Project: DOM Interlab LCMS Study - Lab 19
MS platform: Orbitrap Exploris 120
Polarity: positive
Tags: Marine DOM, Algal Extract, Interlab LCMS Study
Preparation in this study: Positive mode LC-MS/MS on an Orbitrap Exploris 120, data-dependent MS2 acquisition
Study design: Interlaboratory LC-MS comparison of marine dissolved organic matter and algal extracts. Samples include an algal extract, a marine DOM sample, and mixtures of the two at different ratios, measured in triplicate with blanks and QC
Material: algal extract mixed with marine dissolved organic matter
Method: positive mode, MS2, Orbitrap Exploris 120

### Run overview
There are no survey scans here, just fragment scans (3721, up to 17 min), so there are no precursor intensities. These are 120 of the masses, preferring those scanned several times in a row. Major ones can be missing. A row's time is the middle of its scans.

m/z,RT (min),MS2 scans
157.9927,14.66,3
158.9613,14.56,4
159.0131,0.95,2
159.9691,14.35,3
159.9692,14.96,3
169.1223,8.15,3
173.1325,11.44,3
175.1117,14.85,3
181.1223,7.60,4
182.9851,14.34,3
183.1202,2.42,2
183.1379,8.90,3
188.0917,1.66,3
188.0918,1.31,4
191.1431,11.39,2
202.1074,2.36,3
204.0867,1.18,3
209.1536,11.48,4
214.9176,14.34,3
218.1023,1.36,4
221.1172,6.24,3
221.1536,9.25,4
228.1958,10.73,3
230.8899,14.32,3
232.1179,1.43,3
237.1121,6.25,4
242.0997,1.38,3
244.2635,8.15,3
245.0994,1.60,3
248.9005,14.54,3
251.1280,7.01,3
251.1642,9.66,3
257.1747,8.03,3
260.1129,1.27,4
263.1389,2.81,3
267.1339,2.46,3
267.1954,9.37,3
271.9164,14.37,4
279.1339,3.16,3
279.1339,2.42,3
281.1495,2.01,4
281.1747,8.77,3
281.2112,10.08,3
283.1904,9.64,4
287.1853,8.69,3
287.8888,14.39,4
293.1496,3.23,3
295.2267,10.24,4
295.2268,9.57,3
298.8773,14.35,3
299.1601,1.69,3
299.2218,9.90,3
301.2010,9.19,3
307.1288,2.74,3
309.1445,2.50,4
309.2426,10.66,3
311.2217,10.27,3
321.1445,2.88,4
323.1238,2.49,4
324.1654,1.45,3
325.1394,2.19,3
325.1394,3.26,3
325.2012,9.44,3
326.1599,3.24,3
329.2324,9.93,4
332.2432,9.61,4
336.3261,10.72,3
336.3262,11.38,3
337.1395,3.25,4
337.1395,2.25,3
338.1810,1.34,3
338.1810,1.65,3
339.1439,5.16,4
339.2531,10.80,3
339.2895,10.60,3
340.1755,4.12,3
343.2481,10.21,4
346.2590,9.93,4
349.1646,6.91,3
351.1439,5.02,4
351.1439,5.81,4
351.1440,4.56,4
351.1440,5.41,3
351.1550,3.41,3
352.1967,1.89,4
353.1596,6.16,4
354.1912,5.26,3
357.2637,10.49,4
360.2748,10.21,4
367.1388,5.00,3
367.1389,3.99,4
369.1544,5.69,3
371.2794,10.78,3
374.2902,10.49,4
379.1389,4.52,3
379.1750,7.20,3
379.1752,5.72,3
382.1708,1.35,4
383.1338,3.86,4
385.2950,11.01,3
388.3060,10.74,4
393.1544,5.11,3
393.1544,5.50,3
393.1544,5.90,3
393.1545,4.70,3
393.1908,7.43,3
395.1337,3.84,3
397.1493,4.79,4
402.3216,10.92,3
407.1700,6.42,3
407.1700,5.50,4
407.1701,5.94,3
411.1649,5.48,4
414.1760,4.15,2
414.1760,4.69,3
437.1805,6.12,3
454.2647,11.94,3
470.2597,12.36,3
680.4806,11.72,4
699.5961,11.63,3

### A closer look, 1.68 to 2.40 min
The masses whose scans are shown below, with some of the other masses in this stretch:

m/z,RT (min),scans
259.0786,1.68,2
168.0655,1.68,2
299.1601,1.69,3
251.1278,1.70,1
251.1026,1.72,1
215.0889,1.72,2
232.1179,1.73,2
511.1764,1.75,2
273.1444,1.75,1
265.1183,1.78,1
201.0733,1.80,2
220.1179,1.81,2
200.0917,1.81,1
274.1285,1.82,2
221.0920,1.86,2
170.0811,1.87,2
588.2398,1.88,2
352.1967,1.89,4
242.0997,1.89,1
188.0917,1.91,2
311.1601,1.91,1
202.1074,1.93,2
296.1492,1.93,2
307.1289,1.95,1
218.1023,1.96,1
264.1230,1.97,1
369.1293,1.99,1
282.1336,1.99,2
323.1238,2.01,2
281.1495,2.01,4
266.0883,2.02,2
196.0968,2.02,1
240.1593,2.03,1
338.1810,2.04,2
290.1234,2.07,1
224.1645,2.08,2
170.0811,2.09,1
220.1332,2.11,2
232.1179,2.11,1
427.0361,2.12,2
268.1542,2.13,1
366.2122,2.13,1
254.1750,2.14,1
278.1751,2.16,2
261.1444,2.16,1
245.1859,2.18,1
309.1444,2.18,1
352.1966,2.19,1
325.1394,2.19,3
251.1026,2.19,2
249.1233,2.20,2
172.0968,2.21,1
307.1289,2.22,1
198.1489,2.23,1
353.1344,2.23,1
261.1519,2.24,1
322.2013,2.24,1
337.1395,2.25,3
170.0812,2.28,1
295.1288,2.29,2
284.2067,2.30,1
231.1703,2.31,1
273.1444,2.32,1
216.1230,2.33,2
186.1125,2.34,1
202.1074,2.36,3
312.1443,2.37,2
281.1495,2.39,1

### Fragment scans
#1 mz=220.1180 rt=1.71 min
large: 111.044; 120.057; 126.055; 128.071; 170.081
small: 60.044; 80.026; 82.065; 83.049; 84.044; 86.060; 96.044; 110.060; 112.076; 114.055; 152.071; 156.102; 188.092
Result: Likely formula C9H17NO5 ([M+H]+, ion C9H18NO5+). Estimated probability 0.96. Likely class: Organooxygen compounds.
Peak formulas, by exact mass: 188.092 C8H14NO4+ (CH4O lost); 170.081 C8H12NO3+; 156.102 C8H14NO2+ (CH2O2 + H2O lost); 152.071 C8H10NO2+; 128.071 C6H10NO2+ (C3H8O3 lost); 126.055 C6H8NO2+; 120.057 C8H8O+•; 114.055 C5H8NO2+ (C4H10O3 lost); 112.076 C6H10NO+ (C3H8O4 lost); 111.044 C6H7O2+; 110.060 C6H8NO+; 96.044 C5H6NO+; 86.060 C4H8NO+ (C5H10O4 lost); 84.044 C4H6NO+ (C5H12O4 lost); 83.049 C5H7O+ (C4H11NO4 lost); 82.065 C5H8N+ (C4H10O5 lost); 60.044 C2H6NO+ (C7H12O4 lost)

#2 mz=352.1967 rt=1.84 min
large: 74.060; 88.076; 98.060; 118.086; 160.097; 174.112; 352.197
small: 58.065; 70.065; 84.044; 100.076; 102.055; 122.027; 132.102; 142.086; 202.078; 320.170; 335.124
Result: Likely formula C15H29NO8 ([M+H]+, ion C15H30NO8+). Estimated probability 0.95. Likely class: Organooxygen compounds.
Peak formulas, by exact mass: 352.197 C15H30NO8+ (precursor); 320.170 C14H26NO7+ (CH4O lost); 174.112 C8H16NO3+ (C7H14O5 lost); 160.097 C7H14NO3+ (C8H16O5 lost); 142.086 C7H12NO2+; 132.102 C6H14NO2+; 118.086 C5H12NO2+; 102.055 C4H8NO2+; 100.076 C5H10NO+; 98.060 C5H8NO+; 88.076 C4H10NO+; 84.044 C4H6NO+; 74.060 C3H8NO+; 70.065 C4H8N+; 58.065 C3H8N+

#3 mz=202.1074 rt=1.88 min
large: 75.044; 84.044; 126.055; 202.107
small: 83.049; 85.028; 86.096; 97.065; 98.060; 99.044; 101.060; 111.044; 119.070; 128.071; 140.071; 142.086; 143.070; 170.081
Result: The ion is C9H16NO4+. Estimated probability 1.00.
Peak formulas, by exact mass: 202.107 C9H16NO4+ (precursor); 170.081 C8H12NO3+ (CH4O lost); 143.070 C7H11O3+ (C2H5NO lost); 142.086 C7H12NO2+ (C2H4O2 lost); 140.071 C7H10NO2+ (C2H6O2 lost); 128.071 C6H10NO2+ (C3H6O2 lost); 126.055 C6H8NO2+ (C3H8O2 lost); 119.070 C5H11O3+ (C4H5NO lost); 111.044 C6H7O2+ (C3H9NO2 lost); 101.060 C5H9O2+ (C4H7NO2 lost); 99.044 C5H7O2+ (C4H9NO2 lost); 98.060 C5H8NO+ (C4H8O3 lost); 97.065 C6H9O+ (C3H7NO3 lost); 86.096 C5H12N+ (C4H4O4 lost); 85.028 C4H5O2+ (C5H11NO2 lost); 84.044 C4H6NO+ (C5H10O3 lost); 83.049 C5H7O+ (C4H9NO3 lost); 75.044 C3H7O2+ (C6H9NO2 lost)

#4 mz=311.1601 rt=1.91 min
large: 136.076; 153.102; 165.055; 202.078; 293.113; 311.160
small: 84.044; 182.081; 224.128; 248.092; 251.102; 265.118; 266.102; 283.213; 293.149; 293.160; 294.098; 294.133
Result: The ion is C15H23N2O5+. Estimated probability 0.97. Likely class: Carboxylic acids and derivatives. This scan alone may not settle the call.
Peak formulas, by exact mass: 311.160 C15H23N2O5+ (precursor); 294.133 C15H20NO5+ (NH3 lost); 293.149 C15H21N2O4+ (H2O lost); 266.102 C13H16NO5+ (C2H7N lost); 265.118 C13H17N2O4+ (C2H6O lost); 251.102 C12H15N2O4+ (C3H8O lost); 248.092 C13H14NO4+; 224.128 C12H18NO3+ (C3H5NO2 lost); 182.081 C9H12NO3+ (C6H11NO2 lost); 165.055 C9H9O3+ (C6H14N2O2 lost); 153.102 C8H13N2O+ (C7H10O4 lost); 136.076 C8H10NO+ (C7H13NO4 lost); 84.044 C4H6NO+

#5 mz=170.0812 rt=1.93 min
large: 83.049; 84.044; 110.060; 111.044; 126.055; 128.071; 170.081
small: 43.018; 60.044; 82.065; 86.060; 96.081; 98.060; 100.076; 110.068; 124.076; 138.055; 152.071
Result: The ion is C8H12NO3+. Possibly formed in the source. Estimated probability 1.00.
Peak formulas, by exact mass: 170.081 C8H12NO3+ (precursor); 152.071 C8H10NO2+ (H2O lost); 138.055 C7H8NO2+ (CH4O lost); 128.071 C6H10NO2+ (C2H2O lost); 126.055 C6H8NO2+ (C2H4O lost); 124.076 C7H10NO+ (CH2O2 lost); 111.044 C6H7O2+ (C2H5NO lost); 110.060 C6H8NO+ (C2H4O2 lost); 100.076 C5H10NO+ (C3H2O2 lost); 98.060 C5H8NO+ (C3H4O2 lost); 96.081 C6H10N+ (C2H2O3 lost); 86.060 C4H8NO+ (C4H4O2 lost); 84.044 C4H6NO+ (C4H6O2 lost); 83.049 C5H7O+ (C3H5NO2 lost); 82.065 C5H8N+ (C3H4O3 lost); 60.044 C2H6NO+ (C6H6O2 lost); 43.018 C2H3O+ (C6H9NO2 lost)

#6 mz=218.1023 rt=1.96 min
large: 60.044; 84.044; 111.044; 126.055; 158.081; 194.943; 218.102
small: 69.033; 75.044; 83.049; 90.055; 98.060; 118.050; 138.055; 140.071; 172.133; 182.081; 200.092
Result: The ion is C9H16NO5+. Estimated probability 1.00.
Peak formulas, by exact mass: 218.102 C9H16NO5+ (precursor); 200.092 C9H14NO4+ (H2O lost); 182.081 C9H12NO3+ (2 H2O lost); 158.081 C7H12NO3+ (C2H4O2 lost); 140.071 C7H10NO2+ (C2H6O3 lost); 138.055 C7H8NO2+; 126.055 C6H8NO2+ (C3H8O3 lost); 118.050 C4H8NO3+ (C5H8O2 lost); 111.044 C6H7O2+ (C3H9NO3 lost); 98.060 C5H8NO+ (C4H8O4 lost); 90.055 C3H8NO2+ (C6H8O3 lost); 84.044 C4H6NO+ (C5H10O4 lost); 83.049 C5H7O+ (C4H9NO4 lost); 75.044 C3H7O2+ (C6H9NO3 lost); 69.033 C4H5O+ (C5H11NO4 lost); 60.044 C2H6NO+ (C7H10O4 lost)

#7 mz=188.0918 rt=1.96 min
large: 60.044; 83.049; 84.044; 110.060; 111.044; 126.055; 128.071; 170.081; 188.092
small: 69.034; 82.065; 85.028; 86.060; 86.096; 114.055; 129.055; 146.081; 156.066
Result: The ion is C8H14NO4+. Estimated probability 1.00. Likely class: Organooxygen compounds. Possibly formed in the source.
Peak formulas, by exact mass: 188.092 C8H14NO4+ (precursor); 170.081 C8H12NO3+ (H2O lost); 156.066 C7H10NO3+ (CH4O lost); 146.081 C6H12NO3+ (C2H2O lost); 129.055 C6H9O3+ (C2H5NO lost); 128.071 C6H10NO2+ (C2H4O2 lost); 126.055 C6H8NO2+ (C2H6O2 lost); 114.055 C5H8NO2+ (C3H6O2 lost); 111.044 C6H7O2+ (C2H7NO2 lost); 110.060 C6H8NO+ (C2H6O3 lost); 86.096 C5H12N+ (C3H2O4 lost); 86.060 C4H8NO+ (C4H6O3 lost); 85.028 C4H5O2+ (C4H9NO2 lost); 84.044 C4H6NO+ (C4H8O3 lost); 83.049 C5H7O+ (C3H7NO3 lost); 82.065 C5H8N+ (C3H6O4 lost); 69.034 C4H5O+ (C4H9NO3 lost); 60.044 C2H6NO+ (C6H8O3 lost)

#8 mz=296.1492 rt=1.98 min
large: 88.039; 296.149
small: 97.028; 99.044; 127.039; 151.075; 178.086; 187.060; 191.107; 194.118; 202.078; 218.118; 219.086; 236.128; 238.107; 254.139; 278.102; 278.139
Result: The ion is C15H22NO5+. Estimated probability 0.99.
Peak formulas, by exact mass: 296.149 C15H22NO5+ (precursor); 278.139 C15H20NO4+ (H2O lost); 254.139 C13H20NO4+ (C2H2O lost); 238.107 C12H16NO4+ (C3H6O lost); 236.128 C13H18NO3+ (C2H4O2 lost); 218.118 C13H16NO2+ (C2H6O3 lost); 194.118 C11H16NO2+ (C4H6O3 lost); 191.107 C12H15O2+ (C3H7NO3 lost); 187.060 C8H11O5+ (C7H11N lost); 178.086 C10H12NO2+ (C5H10O3 lost); 151.075 C9H11O2+ (C6H11NO3 lost); 127.039 C6H7O3+ (C9H15NO2 lost); 99.044 C5H7O2+ (C10H15NO3 lost); 97.028 C5H5O2+ (C10H17NO3 lost); 88.039 C3H6NO2+

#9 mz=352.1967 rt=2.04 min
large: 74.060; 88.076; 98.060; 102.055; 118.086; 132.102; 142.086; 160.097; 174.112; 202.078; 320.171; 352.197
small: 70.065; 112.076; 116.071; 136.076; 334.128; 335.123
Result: Likely formula C15H29NO8 ([M+H]+, ion C15H30NO8+). Estimated probability 0.95.
Peak formulas, by exact mass: 352.197 C15H30NO8+ (precursor); 320.171 C14H26NO7+ (CH4O lost); 174.112 C8H16NO3+ (C7H14O5 lost); 160.097 C7H14NO3+ (C8H16O5 lost); 142.086 C7H12NO2+; 136.076 C8H10NO+; 132.102 C6H14NO2+; 118.086 C5H12NO2+; 116.071 C5H10NO2+; 112.076 C6H10NO+; 102.055 C4H8NO2+; 98.060 C5H8NO+; 88.076 C4H10NO+; 74.060 C3H8NO+; 70.065 C4H8N+

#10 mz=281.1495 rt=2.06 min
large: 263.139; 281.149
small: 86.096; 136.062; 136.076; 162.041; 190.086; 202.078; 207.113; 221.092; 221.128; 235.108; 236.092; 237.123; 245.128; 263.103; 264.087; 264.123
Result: The ion is C14H21N2O4+. Estimated probability 0.99.
Peak formulas, by exact mass: 281.149 C14H21N2O4+ (precursor); 264.123 C14H18NO4+ (NH3 lost); 263.139 C14H19N2O3+ (H2O lost); 245.128 C14H17N2O2+ (2 H2O lost); 237.123 C12H17N2O3+ (C2H4O lost); 235.108 C12H15N2O3+ (C2H6O lost); 221.128 C12H17N2O2+ (C2H4O2 lost); 221.092 C11H13N2O3+ (C3H8O lost); 207.113 C11H15N2O2+ (C3H6O2 lost); 136.076 C8H10NO+ (C6H11NO3 lost); 86.096 C5H12N+ (C9H9NO4 lost)
Chance of each structure for C14H20N2O4 [M+H]+: NCCCC(NC(Cc1ccccc1)C(=O)O)C(=O)O 0.16; 2,5-bis(propylamino)terephthalic acid, CCCNc1cc(C(=O)O)c(NCCC)cc1C(=O)O 0.09; none of these 0.75

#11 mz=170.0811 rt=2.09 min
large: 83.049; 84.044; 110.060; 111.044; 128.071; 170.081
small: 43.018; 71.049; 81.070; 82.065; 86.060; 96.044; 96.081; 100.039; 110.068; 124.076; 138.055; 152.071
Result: The ion is C8H12NO3+. Estimated probability 1.00.
Peak formulas, by exact mass: 170.081 C8H12NO3+ (precursor); 152.071 C8H10NO2+ (H2O lost); 138.055 C7H8NO2+ (CH4O lost); 128.071 C6H10NO2+ (C2H2O lost); 124.076 C7H10NO+ (CH2O2 lost); 111.044 C6H7O2+ (C2H5NO lost); 110.060 C6H8NO+ (C2H4O2 lost); 100.039 C4H6NO2+ (C4H6O lost); 96.081 C6H10N+ (C2H2O3 lost); 96.044 C5H6NO+ (C3H6O2 lost); 86.060 C4H8NO+ (C4H4O2 lost); 84.044 C4H6NO+ (C4H6O2 lost); 83.049 C5H7O+ (C3H5NO2 lost); 82.065 C5H8N+ (C3H4O3 lost); 81.070 C6H9+ (C2H3NO3 lost); 71.049 C4H7O+ (C4H5NO2 lost); 43.018 C2H3O+ (C6H9NO2 lost)

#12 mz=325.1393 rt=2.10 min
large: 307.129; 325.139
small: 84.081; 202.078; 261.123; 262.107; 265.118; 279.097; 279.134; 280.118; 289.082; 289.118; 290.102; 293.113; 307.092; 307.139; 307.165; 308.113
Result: Likely formula C15H20N2O6 ([M+H]+, ion C15H21N2O6+). Estimated probability 0.75.
Peak formulas, by exact mass: 325.139 C15H21N2O6+ (precursor); 308.113 C15H18NO6+ (NH3 lost); 307.129 C15H19N2O5+ (H2O lost); 293.113 C14H17N2O5+ (CH4O lost); 290.102 C15H16NO5+ (H2O + NH3 lost); 289.118 C15H17N2O4+ (2 H2O lost); 280.118 C14H18NO5+ (CH3NO lost); 279.134 C14H19N2O4+ (CH2O2 lost); 279.097 C13H15N2O5+ (C2H6O lost); 265.118 C13H17N2O4+ (C2H4O2 lost); 262.107 C14H16NO4+ (CH5NO2 lost); 261.123 C14H17N2O3+ (CH2O2 + H2O lost); 84.081 C5H10N+

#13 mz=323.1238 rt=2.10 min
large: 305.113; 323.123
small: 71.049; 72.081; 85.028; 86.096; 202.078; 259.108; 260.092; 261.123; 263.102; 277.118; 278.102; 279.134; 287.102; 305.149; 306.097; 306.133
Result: The ion is C15H19N2O6+. Estimated probability 0.99.
Peak formulas, by exact mass: 323.123 C15H19N2O6+ (precursor); 306.097 C15H16NO6+ (NH3 lost); 305.113 C15H17N2O5+ (H2O lost); 287.102 C15H15N2O4+ (2 H2O lost); 279.134 C14H19N2O4+ (CO2 lost); 278.102 C14H16NO5+ (CH3NO lost); 277.118 C14H17N2O4+ (CH2O2 lost); 263.102 C13H15N2O4+ (C2H4O2 lost); 261.123 C14H17N2O3+ (CH2O3 lost); 260.092 C14H14NO4+ (CH5NO2 lost); 259.108 C14H15N2O3+ (CH2O2 + H2O lost); 86.096 C5H12N+; 85.028 C4H5O2+; 72.081 C4H10N+; 71.049 C4H7O+

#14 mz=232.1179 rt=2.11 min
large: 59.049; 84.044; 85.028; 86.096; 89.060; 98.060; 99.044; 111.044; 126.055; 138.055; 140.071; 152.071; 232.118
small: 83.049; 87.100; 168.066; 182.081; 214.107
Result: The ion is C10H18NO5+. Estimated probability 0.99.
Peak formulas, by exact mass: 232.118 C10H18NO5+ (precursor); 214.107 C10H16NO4+ (H2O lost); 182.081 C9H12NO3+; 168.066 C8H10NO3+; 152.071 C8H10NO2+; 140.071 C7H10NO2+ (C3H8O3 lost); 138.055 C7H8NO2+; 126.055 C6H8NO2+ (C4H10O3 lost); 111.044 C6H7O2+ (C4H11NO3 lost); 99.044 C5H7O2+ (C5H11NO3 lost); 98.060 C5H8NO+ (C5H10O4 lost); 89.060 C4H9O2+ (C6H9NO3 lost); 86.096 C5H12N+ (C5H6O5 lost); 85.028 C4H5O2+ (C6H13NO3 lost); 84.044 C4H6NO+ (C6H12O4 lost); 83.049 C5H7O+ (C5H11NO4 lost); 59.049 C3H7O+ (C7H11NO4 lost)

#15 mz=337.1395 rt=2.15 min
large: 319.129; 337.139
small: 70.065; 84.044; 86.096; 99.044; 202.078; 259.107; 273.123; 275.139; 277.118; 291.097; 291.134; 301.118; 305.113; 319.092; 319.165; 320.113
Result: The ion is C16H21N2O6+. Estimated probability 0.99.
Peak formulas, by exact mass: 337.139 C16H21N2O6+ (precursor); 320.113 C16H18NO6+ (NH3 lost); 319.129 C16H19N2O5+ (H2O lost); 305.113 C15H17N2O5+ (CH4O lost); 301.118 C16H17N2O4+ (2 H2O lost); 291.134 C15H19N2O4+ (CH2O2 lost); 291.097 C14H15N2O5+ (C2H6O lost); 277.118 C14H17N2O4+ (C2H4O2 lost); 275.139 C15H19N2O3+ (CH2O3 lost); 273.123 C15H17N2O3+ (CH2O2 + H2O lost); 259.107 C14H15N2O3+ (C2H6O3 lost); 99.044 C5H7O2+; 86.096 C5H12N+; 84.044 C4H6NO+; 70.065 C4H8N+

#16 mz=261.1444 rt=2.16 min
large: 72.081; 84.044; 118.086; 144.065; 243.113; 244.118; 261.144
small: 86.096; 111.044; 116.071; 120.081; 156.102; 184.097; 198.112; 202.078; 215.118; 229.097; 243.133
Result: Likely formula C11H20N2O5 ([M+H]+, ion C11H21N2O5+). Estimated probability 0.97. Likely class: Carboxylic acids and derivatives.
Peak formulas, by exact mass: 261.144 C11H21N2O5+ (precursor); 244.118 C11H18NO5+ (NH3 lost); 198.112 C10H16NO3+ (CH5NO2 lost); 184.097 C9H14NO3+ (C2H7NO2 lost); 156.102 C8H14NO2+ (C3H7NO3 lost); 144.065 C6H10NO3+ (C5H11NO2 lost); 118.086 C5H12NO2+ (C6H9NO3 lost); 116.071 C5H10NO2+ (C6H11NO3 lost); 86.096 C5H12N+ (C6H9NO5 lost); 84.044 C4H6NO+ (C7H15NO4 lost); 72.081 C4H10N+ (C7H11NO5 lost)
Chance of each structure for C11H20N2O5 [M+H]+: COC(=O)C(N)CCC(=O)NC(C(=O)O)C(C)C (in silico) 0.12; none of these 0.88

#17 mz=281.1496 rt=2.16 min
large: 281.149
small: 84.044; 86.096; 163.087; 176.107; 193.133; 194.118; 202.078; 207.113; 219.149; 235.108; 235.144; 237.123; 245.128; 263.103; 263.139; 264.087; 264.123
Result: The ion is C14H21N2O4+. Estimated probability 0.97.
Peak formulas, by exact mass: 281.149 C14H21N2O4+ (precursor); 264.123 C14H18NO4+ (NH3 lost); 263.139 C14H19N2O3+ (H2O lost); 245.128 C14H17N2O2+ (2 H2O lost); 237.123 C12H17N2O3+ (C2H4O lost); 235.144 C13H19N2O2+ (CH2O2 lost); 235.108 C12H15N2O3+ (C2H6O lost); 219.149 C13H19N2O+ (CH2O3 lost); 207.113 C11H15N2O2+ (C3H6O2 lost); 194.118 C11H16NO2+ (C3H5NO2 lost); 193.133 C11H17N2O+ (C3H4O3 lost); 176.107 C11H14NO+ (C3H7NO3 lost); 163.087 C9H11N2O+ (C5H10O3 lost); 86.096 C5H12N+ (C9H9NO4 lost); 84.044 C4H6NO+ (C10H15NO3 lost)

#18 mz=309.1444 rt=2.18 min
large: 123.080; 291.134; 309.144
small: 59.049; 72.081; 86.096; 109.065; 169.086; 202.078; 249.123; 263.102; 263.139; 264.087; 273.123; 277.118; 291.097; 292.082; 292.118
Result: The ion is C15H21N2O5+. Estimated probability 0.99.
Peak formulas, by exact mass: 309.144 C15H21N2O5+ (precursor); 292.118 C15H18NO5+ (NH3 lost); 291.134 C15H19N2O4+ (H2O lost); 277.118 C14H17N2O4+ (CH4O lost); 273.123 C15H17N2O3+ (2 H2O lost); 264.087 C13H14NO5+ (C2H7N lost); 263.139 C14H19N2O3+ (CH2O2 lost); 263.102 C13H15N2O4+ (C2H6O lost); 249.123 C13H17N2O3+ (C2H4O2 lost); 169.086 C9H13O3+ (C6H8N2O2 lost); 109.065 C7H9O+; 86.096 C5H12N+; 72.081 C4H10N+; 59.049 C3H7O+

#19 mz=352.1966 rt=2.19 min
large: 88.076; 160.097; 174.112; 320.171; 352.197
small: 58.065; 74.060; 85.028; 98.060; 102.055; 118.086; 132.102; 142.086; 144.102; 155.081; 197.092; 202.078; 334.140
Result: The ion is C15H30NO8+. Estimated probability 1.00. Likely class: Organooxygen compounds.
Peak formulas, by exact mass: 352.197 C15H30NO8+ (precursor); 320.171 C14H26NO7+ (CH4O lost); 174.112 C8H16NO3+ (C7H14O5 lost); 160.097 C7H14NO3+ (C8H16O5 lost); 144.102 C7H14NO2+; 142.086 C7H12NO2+; 132.102 C6H14NO2+; 118.086 C5H12NO2+; 102.055 C4H8NO2+; 98.060 C5H8NO+; 88.076 C4H10NO+; 85.028 C4H5O2+; 74.060 C3H8NO+; 58.065 C3H8N+

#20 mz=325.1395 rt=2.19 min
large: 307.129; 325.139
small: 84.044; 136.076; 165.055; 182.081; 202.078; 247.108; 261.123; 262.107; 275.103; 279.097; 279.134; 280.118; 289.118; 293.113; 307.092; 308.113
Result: Likely formula C15H20N2O6 ([M+H]+, ion C15H21N2O6+). Estimated probability 0.83. Likely class: Carboxylic acids and derivatives.
Peak formulas, by exact mass: 325.139 C15H21N2O6+ (precursor); 308.113 C15H18NO6+ (NH3 lost); 307.129 C15H19N2O5+ (H2O lost); 293.113 C14H17N2O5+ (CH4O lost); 289.118 C15H17N2O4+ (2 H2O lost); 280.118 C14H18NO5+ (CH3NO lost); 279.134 C14H19N2O4+ (CH2O2 lost); 279.097 C13H15N2O5+ (C2H6O lost); 275.103 C14H15N2O4+; 262.107 C14H16NO4+ (CH5NO2 lost); 261.123 C14H17N2O3+ (CH2O2 + H2O lost); 247.108 C13H15N2O3+ (C2H6O3 lost); 182.081 C9H12NO3+ (C6H9NO3 lost); 165.055 C9H9O3+ (C6H12N2O3 lost); 136.076 C8H10NO+ (C7H11NO5 lost); 84.044 C4H6NO+

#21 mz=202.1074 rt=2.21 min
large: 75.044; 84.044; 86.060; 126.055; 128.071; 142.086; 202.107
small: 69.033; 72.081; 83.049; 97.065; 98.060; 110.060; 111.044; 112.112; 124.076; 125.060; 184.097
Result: The ion is C9H16NO4+. Estimated probability 1.00.
Peak formulas, by exact mass: 202.107 C9H16NO4+ (precursor); 184.097 C9H14NO3+ (H2O lost); 142.086 C7H12NO2+ (C2H4O2 lost); 128.071 C6H10NO2+ (C3H6O2 lost); 126.055 C6H8NO2+ (C3H8O2 lost); 125.060 C7H9O2+ (C2H7NO2 lost); 124.076 C7H10NO+ (C2H6O3 lost); 112.112 C7H14N+ (C2H2O4 lost); 111.044 C6H7O2+ (C3H9NO2 lost); 110.060 C6H8NO+ (C3H8O3 lost); 98.060 C5H8NO+ (C4H8O3 lost); 97.065 C6H9O+ (C3H7NO3 lost); 86.060 C4H8NO+ (C5H8O3 lost); 84.044 C4H6NO+ (C5H10O3 lost); 83.049 C5H7O+ (C4H9NO3 lost); 75.044 C3H7O2+ (C6H9NO2 lost); 72.081 C4H10N+ (C5H6O4 lost); 69.033 C4H5O+ (C5H11NO3 lost)

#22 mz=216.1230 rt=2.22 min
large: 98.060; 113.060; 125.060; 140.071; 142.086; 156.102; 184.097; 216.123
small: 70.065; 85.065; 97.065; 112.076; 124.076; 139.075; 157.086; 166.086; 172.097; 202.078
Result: The ion is C10H18NO4+. Estimated probability 1.00.
Peak formulas, by exact mass: 216.123 C10H18NO4+ (precursor); 184.097 C9H14NO3+ (CH4O lost); 172.097 C8H14NO3+ (C2H4O lost); 166.086 C9H12NO2+; 157.086 C8H13O3+ (C2H5NO lost); 156.102 C8H14NO2+ (C2H4O2 lost); 142.086 C7H12NO2+ (C3H6O2 lost); 140.071 C7H10NO2+ (C3H8O2 lost); 139.075 C8H11O2+ (C2H7NO2 lost); 125.060 C7H9O2+ (C3H9NO2 lost); 124.076 C7H10NO+ (C3H8O3 lost); 113.060 C6H9O2+ (C4H9NO2 lost); 112.076 C6H10NO+ (C4H8O3 lost); 98.060 C5H8NO+ (C5H10O3 lost); 97.065 C6H9O+ (C4H9NO3 lost); 85.065 C5H9O+ (C5H9NO3 lost); 70.065 C4H8N+ (C6H10O4 lost)

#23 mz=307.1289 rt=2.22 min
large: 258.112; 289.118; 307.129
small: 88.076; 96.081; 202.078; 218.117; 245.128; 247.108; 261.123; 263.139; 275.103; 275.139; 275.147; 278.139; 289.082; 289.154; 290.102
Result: Comes out with scan 12, and the two masses fit one molecule, C15H20N2O6, as [M+H]+ there and [M+H-H2O]+ here. So this ion is probably C15H19N2O5+.
Peak formulas, by exact mass: 307.129 C15H19N2O5+ (precursor); 290.102 C15H16NO5+ (NH3 lost); 289.118 C15H17N2O4+ (H2O lost); 275.103 C14H15N2O4+ (CH4O lost); 263.139 C14H19N2O3+ (CO2 lost); 261.123 C14H17N2O3+ (CH2O2 lost); 247.108 C13H15N2O3+ (C2H4O2 lost); 245.128 C14H17N2O2+ (CH2O3 lost); 218.117 C13H16NO2+ (C2H3NO3 lost); 96.081 C6H10N+; 88.076 C4H10NO+

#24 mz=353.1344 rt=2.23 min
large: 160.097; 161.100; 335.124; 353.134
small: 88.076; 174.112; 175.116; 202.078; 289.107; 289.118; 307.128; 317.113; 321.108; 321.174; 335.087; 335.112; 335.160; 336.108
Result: Ion formula probably C16H21N2O7+. Estimated probability 0.84.
Peak formulas, by exact mass: 353.134 C16H21N2O7+ (precursor); 336.108 C16H18NO7+ (NH3 lost); 335.124 C16H19N2O6+ (H2O lost); 321.108 C15H17N2O6+ (CH4O lost); 317.113 C16H17N2O5+ (2 H2O lost); 307.128 C15H19N2O5+ (CH2O2 lost); 289.118 C15H17N2O4+ (CH2O2 + H2O lost); 174.112 C8H16NO3+ (C8H5NO4 lost); 160.097 C7H14NO3+ (C9H7NO4 lost); 88.076 C4H10NO+

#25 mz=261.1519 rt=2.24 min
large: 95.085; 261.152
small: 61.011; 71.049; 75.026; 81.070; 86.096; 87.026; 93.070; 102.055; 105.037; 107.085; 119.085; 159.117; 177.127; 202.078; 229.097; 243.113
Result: Low-mass fragments fit 95.085 C7H11+, 81.070 C6H9+, 71.049 C4H7O+. No formula scored well. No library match.

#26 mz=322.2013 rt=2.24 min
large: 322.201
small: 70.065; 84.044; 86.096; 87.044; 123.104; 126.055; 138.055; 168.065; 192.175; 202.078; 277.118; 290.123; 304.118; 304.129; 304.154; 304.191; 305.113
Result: Ion formula probably C18H28NO4+. Estimated probability 0.81.
Peak formulas, by exact mass: 322.201 C18H28NO4+ (precursor); 304.191 C18H26NO3+ (H2O lost); 192.175 C13H22N+ (C5H6O4 lost); 168.065 C8H10NO3+ (C10H18O lost); 138.055 C7H8NO2+ (C11H20O2 lost); 126.055 C6H8NO2+ (C12H20O2 lost); 87.044 C4H7O2+; 86.096 C5H12N+; 84.044 C4H6NO+; 70.065 C4H8N+

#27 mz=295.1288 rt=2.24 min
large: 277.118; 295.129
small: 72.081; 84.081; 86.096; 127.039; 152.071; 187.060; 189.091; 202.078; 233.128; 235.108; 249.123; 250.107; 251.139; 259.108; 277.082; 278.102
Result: The ion is C14H19N2O5+. Estimated probability 0.97.
Peak formulas, by exact mass: 295.129 C14H19N2O5+ (precursor); 278.102 C14H16NO5+ (NH3 lost); 277.118 C14H17N2O4+ (H2O lost); 259.108 C14H15N2O3+ (2 H2O lost); 251.139 C13H19N2O3+ (CO2 lost); 250.107 C13H16NO4+ (CH3NO lost); 249.123 C13H17N2O3+ (CH2O2 lost); 235.108 C12H15N2O3+ (C2H4O2 lost); 233.128 C13H17N2O2+ (CH2O3 lost); 189.091 C12H13O2+ (C2H6N2O3 lost); 187.060 C8H11O5+ (C6H8N2 lost); 152.071 C8H10NO2+ (C6H9NO3 lost); 127.039 C6H7O3+ (C8H12N2O2 lost); 86.096 C5H12N+; 84.081 C5H10N+; 72.081 C4H10N+

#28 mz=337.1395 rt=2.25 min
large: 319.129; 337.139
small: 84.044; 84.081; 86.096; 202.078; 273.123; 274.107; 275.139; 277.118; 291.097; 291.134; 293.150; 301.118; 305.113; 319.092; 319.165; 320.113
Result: The ion is C16H21N2O6+. Estimated probability 0.99.
Peak formulas, by exact mass: 337.139 C16H21N2O6+ (precursor); 320.113 C16H18NO6+ (NH3 lost); 319.129 C16H19N2O5+ (H2O lost); 305.113 C15H17N2O5+ (CH4O lost); 301.118 C16H17N2O4+ (2 H2O lost); 293.150 C15H21N2O4+ (CO2 lost); 291.134 C15H19N2O4+ (CH2O2 lost); 291.097 C14H15N2O5+ (C2H6O lost); 277.118 C14H17N2O4+ (C2H4O2 lost); 275.139 C15H19N2O3+ (CH2O3 lost); 274.107 C15H16NO4+ (CH5NO2 lost); 273.123 C15H17N2O3+ (CH2O2 + H2O lost); 86.096 C5H12N+; 84.081 C5H10N+; 84.044 C4H6NO+

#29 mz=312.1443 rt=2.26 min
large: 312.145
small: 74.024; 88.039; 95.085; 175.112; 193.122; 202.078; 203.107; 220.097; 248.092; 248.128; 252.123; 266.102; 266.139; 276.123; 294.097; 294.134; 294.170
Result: Likely formula C15H21NO6 ([M+H]+, ion C15H22NO6+). Estimated probability 0.93.
Peak formulas, by exact mass: 312.145 C15H22NO6+ (precursor); 294.134 C15H20NO5+ (H2O lost); 276.123 C15H18NO4+ (2 H2O lost); 266.139 C14H20NO4+ (CH2O2 lost); 266.102 C13H16NO5+ (C2H6O lost); 252.123 C13H18NO4+ (C2H4O2 lost); 248.128 C14H18NO3+ (CH2O2 + H2O lost); 248.092 C13H14NO4+; 220.097 C12H14NO3+ (C3H8O3 lost); 203.107 C13H15O2+ (C2H7NO4 lost); 193.122 C12H17O2+ (C3H5NO4 lost); 175.112 C12H15O+ (C3H7NO5 lost); 95.085 C7H11+; 88.039 C3H6NO2+; 74.024 C2H4NO2+
Chance of each structure for C15H21NO6 [M+H]+: Domoic acid, CC(=CC=CC(C)C(=O)O)C1CNC(C(=O)O)C1CC(=O)O 0.28; none of these 0.72

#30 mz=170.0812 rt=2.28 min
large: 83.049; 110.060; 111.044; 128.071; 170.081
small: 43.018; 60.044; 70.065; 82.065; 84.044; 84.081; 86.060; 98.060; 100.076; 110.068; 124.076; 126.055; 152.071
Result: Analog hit: 2-Acetamidophenol | CC(=O)Nc1ccccc1O | [M+H]+ | delta +18.0106 | +H2O. That gives C8H12NO3+. Treat the relationship as a lead only.
Peak formulas, by exact mass: 170.081 C8H12NO3+ (precursor); 152.071 C8H10NO2+ (H2O lost); 128.071 C6H10NO2+ (C2H2O lost); 111.044 C6H7O2+ (C2H5NO lost); 110.060 C6H8NO+ (C2H4O2 lost); 100.076 C5H10NO+ (C3H2O2 lost); 98.060 C5H8NO+ (C3H4O2 lost); 83.049 C5H7O+ (C3H5NO2 lost); 82.065 C5H8N+ (C3H4O3 lost)

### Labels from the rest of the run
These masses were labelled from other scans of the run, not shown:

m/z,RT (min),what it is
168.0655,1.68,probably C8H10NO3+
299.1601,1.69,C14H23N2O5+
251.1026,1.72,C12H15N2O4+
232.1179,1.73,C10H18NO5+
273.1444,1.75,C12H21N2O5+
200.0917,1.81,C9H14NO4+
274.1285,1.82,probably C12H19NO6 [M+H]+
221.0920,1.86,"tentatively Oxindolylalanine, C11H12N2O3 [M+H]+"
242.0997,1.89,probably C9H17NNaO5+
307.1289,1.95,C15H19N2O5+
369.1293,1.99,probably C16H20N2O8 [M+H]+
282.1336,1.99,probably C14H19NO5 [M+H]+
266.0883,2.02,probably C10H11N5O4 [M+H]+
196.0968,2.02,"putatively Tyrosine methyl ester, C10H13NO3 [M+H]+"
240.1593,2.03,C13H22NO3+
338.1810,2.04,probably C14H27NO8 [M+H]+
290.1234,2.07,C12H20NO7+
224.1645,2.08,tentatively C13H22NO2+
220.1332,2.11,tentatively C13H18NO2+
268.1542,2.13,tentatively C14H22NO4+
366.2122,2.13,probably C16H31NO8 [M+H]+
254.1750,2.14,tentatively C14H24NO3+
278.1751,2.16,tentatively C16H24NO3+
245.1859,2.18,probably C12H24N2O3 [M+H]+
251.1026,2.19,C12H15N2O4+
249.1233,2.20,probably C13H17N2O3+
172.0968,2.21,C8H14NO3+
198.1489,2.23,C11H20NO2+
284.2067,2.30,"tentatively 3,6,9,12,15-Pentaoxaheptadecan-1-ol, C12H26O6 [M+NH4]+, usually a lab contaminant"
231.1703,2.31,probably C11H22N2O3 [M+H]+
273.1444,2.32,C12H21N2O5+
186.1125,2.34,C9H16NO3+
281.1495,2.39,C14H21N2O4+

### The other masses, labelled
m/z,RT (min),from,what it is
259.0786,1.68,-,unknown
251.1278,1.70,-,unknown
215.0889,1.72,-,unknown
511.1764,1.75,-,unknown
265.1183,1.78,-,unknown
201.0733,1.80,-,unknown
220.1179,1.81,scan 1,probably C9H17NO5 [M+H]+
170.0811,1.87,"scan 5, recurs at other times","C8H12NO3+ (perhaps background, or a peak's tail)"
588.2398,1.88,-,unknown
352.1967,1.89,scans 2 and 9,probably C15H29NO8 [M+H]+
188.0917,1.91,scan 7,C8H14NO4+
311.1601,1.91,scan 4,probably C15H23N2O5+
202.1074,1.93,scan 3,C9H16NO4+
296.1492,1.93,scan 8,C15H22NO5+
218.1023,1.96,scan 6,C9H16NO5+
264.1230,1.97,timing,probably [M+H-H2O]+ of the molecule that gives 282.1336 (C14H19NO5)
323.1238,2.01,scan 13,C15H19N2O6+
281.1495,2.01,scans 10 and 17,C14H21N2O4+
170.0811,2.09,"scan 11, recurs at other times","C8H12NO3+ (perhaps background, or a peak's tail)"
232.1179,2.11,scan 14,C10H18NO5+
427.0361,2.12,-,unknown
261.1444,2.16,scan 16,probably C11H20N2O5 [M+H]+
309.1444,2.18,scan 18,C15H21N2O5+
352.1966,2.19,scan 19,C15H30NO8+
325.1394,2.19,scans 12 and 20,probably C15H20N2O6 [M+H]+
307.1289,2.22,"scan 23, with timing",probably [M+H-H2O]+ of the molecule that gives 325.1394 (C15H20N2O6)
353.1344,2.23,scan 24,tentatively C16H21N2O7+
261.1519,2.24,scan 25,unknown
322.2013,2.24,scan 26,tentatively C18H28NO4+
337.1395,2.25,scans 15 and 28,C16H21N2O6+
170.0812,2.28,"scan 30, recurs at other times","C8H12NO3+ (perhaps background, or a peak's tail)"
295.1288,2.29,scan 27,C14H19N2O5+
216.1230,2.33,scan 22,C10H18NO4+
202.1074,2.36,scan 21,C9H16NO4+
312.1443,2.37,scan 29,probably C15H21NO6 [M+H]+

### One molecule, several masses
- At 1.99 min, 2 masses probably come from one molecule, C14H19NO5: 282.1336 [M+H]+ and 264.1230 [M+H-H2O]+.
- At 2.19 min, 2 masses probably come from one molecule, C15H20N2O6: 325.1394 [M+H]+ and 307.1289 [M+H-H2O]+.